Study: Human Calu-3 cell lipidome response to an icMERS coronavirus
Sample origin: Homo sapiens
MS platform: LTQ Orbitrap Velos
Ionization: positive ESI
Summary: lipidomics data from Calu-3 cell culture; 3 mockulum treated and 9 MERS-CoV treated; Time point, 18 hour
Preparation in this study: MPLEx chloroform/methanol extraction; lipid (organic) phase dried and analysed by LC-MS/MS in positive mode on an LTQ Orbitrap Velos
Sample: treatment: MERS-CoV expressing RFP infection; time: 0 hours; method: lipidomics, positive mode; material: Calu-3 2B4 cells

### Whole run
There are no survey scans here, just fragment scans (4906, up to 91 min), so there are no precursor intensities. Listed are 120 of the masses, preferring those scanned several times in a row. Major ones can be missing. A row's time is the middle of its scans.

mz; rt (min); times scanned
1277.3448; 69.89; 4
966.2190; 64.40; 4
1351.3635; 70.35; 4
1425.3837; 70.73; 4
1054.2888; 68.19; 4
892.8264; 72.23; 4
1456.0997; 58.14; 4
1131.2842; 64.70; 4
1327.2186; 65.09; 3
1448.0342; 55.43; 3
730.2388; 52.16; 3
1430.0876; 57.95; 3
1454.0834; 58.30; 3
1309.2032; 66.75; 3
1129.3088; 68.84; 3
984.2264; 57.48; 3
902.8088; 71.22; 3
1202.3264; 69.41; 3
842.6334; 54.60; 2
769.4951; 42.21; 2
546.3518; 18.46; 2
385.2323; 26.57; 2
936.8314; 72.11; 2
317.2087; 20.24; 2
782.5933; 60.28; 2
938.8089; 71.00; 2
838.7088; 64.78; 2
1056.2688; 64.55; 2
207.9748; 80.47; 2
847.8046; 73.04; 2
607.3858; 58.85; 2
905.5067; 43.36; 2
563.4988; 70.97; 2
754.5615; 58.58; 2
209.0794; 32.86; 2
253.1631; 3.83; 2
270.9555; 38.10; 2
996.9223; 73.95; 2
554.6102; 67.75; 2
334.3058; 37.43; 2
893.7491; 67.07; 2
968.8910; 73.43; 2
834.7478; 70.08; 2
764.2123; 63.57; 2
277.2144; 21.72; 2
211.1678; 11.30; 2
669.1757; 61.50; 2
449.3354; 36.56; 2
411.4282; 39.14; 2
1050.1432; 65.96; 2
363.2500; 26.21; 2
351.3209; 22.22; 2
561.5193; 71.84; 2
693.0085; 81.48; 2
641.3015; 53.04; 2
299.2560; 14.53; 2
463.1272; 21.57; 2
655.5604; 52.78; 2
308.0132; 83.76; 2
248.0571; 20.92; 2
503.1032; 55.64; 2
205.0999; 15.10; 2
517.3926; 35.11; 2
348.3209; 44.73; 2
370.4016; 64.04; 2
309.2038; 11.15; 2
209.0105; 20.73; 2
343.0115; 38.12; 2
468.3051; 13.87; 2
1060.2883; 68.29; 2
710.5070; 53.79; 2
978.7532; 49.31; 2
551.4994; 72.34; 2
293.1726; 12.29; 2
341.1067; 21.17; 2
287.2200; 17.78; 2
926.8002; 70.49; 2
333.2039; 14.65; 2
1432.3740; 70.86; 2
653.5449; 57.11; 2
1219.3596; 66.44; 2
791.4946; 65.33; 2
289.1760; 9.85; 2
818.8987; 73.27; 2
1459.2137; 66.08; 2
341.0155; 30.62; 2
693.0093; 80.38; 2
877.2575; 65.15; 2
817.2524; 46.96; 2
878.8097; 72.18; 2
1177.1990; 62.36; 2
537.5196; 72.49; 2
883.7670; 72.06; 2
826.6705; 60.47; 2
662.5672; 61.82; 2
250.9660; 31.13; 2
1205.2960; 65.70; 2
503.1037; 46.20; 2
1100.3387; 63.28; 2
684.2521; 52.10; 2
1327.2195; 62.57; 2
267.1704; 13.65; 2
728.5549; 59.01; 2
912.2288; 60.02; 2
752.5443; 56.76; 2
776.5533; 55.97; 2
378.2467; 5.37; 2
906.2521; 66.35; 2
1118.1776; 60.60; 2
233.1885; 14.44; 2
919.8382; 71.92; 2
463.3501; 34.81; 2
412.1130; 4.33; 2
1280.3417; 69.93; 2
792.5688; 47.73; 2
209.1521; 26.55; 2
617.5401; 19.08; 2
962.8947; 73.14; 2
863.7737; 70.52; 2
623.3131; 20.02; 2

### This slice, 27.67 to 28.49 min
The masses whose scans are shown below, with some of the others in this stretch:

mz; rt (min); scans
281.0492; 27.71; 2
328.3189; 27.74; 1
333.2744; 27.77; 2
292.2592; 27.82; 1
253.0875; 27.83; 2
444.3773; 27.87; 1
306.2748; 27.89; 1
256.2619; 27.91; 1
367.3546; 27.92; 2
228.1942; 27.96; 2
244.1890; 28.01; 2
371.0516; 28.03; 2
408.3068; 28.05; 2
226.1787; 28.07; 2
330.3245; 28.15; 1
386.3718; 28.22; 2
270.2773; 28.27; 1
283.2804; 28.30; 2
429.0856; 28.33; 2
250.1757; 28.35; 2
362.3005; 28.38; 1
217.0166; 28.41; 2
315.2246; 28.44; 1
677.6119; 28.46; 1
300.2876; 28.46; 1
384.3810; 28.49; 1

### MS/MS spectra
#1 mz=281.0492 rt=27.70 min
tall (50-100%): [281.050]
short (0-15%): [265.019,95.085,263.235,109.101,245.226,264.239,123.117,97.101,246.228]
By mass alone: 95.085 C7H11+. No formula scored well. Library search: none.

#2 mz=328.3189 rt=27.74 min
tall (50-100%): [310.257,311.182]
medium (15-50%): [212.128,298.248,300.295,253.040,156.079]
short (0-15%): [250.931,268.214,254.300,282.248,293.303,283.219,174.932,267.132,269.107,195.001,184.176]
Best ion formula, uncertain: C20H42NO2+. Much of the strong signal is not assigned to this ion.

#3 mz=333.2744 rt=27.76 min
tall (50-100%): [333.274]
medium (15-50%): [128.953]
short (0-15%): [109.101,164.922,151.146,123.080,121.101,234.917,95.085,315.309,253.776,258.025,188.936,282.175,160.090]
By mass alone: 123.080 C8H11O+, 121.101 C9H13+, 109.101 C8H13+, 95.085 C7H11+. No formula scored well. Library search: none.

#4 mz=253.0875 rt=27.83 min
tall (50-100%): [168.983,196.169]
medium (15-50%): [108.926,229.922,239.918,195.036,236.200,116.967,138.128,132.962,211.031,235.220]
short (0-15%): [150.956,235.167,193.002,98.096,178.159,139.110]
No formula scored well. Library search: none.

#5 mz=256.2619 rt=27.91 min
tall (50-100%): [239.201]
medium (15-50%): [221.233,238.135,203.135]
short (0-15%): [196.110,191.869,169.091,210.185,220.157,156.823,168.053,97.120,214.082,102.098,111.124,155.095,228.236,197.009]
Best ion formula, uncertain: C16H34NO+. A better scan would help confirm this. Much of the strong signal is not assigned to this ion.

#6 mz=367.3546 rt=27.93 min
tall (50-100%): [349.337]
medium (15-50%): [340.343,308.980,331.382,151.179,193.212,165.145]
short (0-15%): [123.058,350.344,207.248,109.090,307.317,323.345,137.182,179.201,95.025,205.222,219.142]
Best ion formula, uncertain: C24H47O2+. Much of the strong signal is not assigned to this ion.

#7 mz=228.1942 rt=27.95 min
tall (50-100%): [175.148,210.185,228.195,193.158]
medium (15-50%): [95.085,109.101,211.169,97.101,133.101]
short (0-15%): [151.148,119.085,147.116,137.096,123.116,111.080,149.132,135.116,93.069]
The ion is C13H26NO2+. Likely class: Fatty Acyls.
Peaks: 228.195 C13H26NO2+ (precursor); 211.169 C13H23O2+ (loss of NH3); 210.185 C13H24NO+ (loss of H2O); 193.158 C13H21O+ (loss of H2O + NH3); 175.148 C13H19+ (loss of 2 H2O + NH3); 151.148 C11H19+ (loss of C2H7NO2); 149.132 C11H17+; 147.116 C11H15+; 135.116 C10H15+; 133.101 C10H13+; 123.116 C9H15+ (loss of C4H11NO2); 119.085 C9H11+; 111.080 C7H11O+ (loss of C6H15NO); 109.101 C8H13+ (loss of C5H13NO2); 97.101 C7H13+ (loss of C6H13NO2); 95.085 C7H11+ (loss of C6H15NO2); 93.069 C7H9+

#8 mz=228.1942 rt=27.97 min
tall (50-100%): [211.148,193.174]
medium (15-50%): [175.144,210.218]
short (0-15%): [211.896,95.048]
Best ion formula, uncertain: C13H26NO2+. Much of the strong signal is not assigned to this ion.

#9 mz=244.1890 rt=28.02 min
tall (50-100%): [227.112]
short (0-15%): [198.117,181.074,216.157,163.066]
Best ion formula, uncertain: C13H26NO3+. A better scan would help confirm this. Much of the strong signal is not assigned to this ion.

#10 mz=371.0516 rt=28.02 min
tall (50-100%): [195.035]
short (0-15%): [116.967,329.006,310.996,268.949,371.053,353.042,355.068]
Likely metal adduct ion. A better scan would help confirm this.

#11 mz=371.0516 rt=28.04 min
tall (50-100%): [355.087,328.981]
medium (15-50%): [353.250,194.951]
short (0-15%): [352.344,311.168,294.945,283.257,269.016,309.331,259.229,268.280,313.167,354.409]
Likely metal adduct ion. A better scan would help confirm this.

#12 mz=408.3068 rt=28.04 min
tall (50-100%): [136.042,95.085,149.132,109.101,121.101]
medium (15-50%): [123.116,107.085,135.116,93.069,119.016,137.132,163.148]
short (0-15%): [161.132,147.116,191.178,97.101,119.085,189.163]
Best ion formula, uncertain: C24H42NO4+. A better scan would help confirm this.
Peaks: 191.178 C14H23+; 189.163 C14H21+; 163.148 C12H19+; 161.132 C12H17+; 149.132 C11H17+; 147.116 C11H15+; 137.132 C10H17+; 135.116 C10H15+; 123.116 C9H15+; 121.101 C9H13+; 119.085 C9H11+; 109.101 C8H13+; 107.085 C8H11+; 97.101 C7H13+; 95.085 C7H11+; 93.069 C7H9+

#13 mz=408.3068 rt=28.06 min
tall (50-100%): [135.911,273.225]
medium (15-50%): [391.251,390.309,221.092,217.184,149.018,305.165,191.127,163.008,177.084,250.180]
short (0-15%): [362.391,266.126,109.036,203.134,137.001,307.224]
Best ion formula, uncertain: C24H42NO4+. A better scan would help confirm this. Much of the strong signal is not assigned to this ion.

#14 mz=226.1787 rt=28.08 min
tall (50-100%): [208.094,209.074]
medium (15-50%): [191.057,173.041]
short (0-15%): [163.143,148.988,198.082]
The ion is C13H24NO2+. A better scan would help confirm this. Much of the strong signal is not assigned to this ion.

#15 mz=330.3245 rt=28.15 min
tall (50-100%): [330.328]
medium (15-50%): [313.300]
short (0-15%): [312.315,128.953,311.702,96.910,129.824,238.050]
Neutral losses: NH3 to 313.300, H2O to 312.315. No formula scored well. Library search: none.

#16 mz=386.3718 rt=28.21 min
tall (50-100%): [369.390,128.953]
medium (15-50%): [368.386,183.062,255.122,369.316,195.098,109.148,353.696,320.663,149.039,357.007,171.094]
The ion is C22H48N3O2+. A better scan would help confirm this.

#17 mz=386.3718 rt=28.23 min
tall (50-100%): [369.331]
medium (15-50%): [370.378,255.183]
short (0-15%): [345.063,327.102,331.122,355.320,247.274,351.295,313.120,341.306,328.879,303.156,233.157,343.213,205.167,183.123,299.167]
The ion is C22H48N3O2+. A better scan would help confirm this. Much of the strong signal is not assigned to this ion.

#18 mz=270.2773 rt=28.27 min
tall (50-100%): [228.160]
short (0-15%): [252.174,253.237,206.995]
Best ion formula, uncertain: C17H36NO+. A better scan would help confirm this. Much of the strong signal is not assigned to this ion.

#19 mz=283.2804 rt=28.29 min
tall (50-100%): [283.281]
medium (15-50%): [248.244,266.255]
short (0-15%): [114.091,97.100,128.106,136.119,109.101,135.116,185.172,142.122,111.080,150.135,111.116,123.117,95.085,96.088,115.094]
The ion is C18H36NO+. The selected precursor is its M+1 isotope peak.

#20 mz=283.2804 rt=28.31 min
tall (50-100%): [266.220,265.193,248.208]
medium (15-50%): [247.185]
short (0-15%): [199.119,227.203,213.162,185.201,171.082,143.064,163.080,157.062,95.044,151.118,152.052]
Best ion formula, uncertain: C18H36NO+. The selected precursor is its M+1 isotope peak.

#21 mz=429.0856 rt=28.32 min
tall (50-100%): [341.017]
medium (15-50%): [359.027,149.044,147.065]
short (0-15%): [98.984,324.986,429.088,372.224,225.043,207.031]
Likely siloxane background ion.

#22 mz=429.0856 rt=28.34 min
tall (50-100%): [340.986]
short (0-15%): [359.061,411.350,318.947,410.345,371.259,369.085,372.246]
Likely siloxane background ion. A better scan would help confirm this.

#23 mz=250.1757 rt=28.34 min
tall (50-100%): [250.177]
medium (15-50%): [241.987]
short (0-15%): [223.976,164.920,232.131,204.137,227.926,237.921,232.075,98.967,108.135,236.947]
Likely inorganic or metal-containing ion.

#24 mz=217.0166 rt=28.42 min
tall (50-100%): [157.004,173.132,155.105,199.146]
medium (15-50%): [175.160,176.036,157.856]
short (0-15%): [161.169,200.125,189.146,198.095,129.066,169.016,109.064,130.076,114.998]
No formula scored well. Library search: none.

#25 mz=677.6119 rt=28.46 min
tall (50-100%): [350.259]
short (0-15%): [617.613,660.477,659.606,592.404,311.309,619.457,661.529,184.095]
Best ion formula, uncertain: C40H82N2NaO4+. This ion alone may not settle the call.

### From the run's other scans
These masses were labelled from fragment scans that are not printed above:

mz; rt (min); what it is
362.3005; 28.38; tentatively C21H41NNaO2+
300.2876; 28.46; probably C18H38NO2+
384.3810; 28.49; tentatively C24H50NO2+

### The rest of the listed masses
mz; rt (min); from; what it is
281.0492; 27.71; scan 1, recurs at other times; unknown (perhaps background, or a peak's tail)
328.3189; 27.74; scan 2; tentatively C20H42NO2+ (the spectrum may be mixed)
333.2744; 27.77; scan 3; unknown
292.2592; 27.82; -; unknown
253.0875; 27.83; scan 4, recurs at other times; unknown (perhaps background, or a peak's tail)
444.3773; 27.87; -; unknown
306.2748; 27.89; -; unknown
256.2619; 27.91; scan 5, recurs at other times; tentatively C16H34NO+ (the spectrum may be mixed) (perhaps background, or a peak's tail)
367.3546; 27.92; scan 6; tentatively C24H47O2+ (the spectrum may be mixed)
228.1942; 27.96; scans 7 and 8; C13H26NO2+
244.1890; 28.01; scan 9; tentatively C13H26NO3+ (the spectrum may be mixed)
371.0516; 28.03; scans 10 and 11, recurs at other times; probably a metal adduct ion (perhaps background, or a peak's tail)
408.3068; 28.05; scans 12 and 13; tentatively C24H42NO4+
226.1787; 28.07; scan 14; probably C13H24NO2+ (the spectrum may be mixed)
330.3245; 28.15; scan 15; unknown
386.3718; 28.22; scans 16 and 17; probably C22H48N3O2+
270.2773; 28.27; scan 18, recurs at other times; tentatively C17H36NO+ (the spectrum may be mixed) (perhaps background, or a peak's tail)
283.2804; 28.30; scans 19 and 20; perhaps an isotope peak of C18H36NO+
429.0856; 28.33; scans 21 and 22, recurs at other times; probably a siloxane background ion (perhaps background, or a peak's tail)
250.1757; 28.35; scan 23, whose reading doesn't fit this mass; unknown
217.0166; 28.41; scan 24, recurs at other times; unknown (perhaps background, or a peak's tail)
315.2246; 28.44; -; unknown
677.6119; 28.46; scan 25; tentatively C40H82N2NaO4+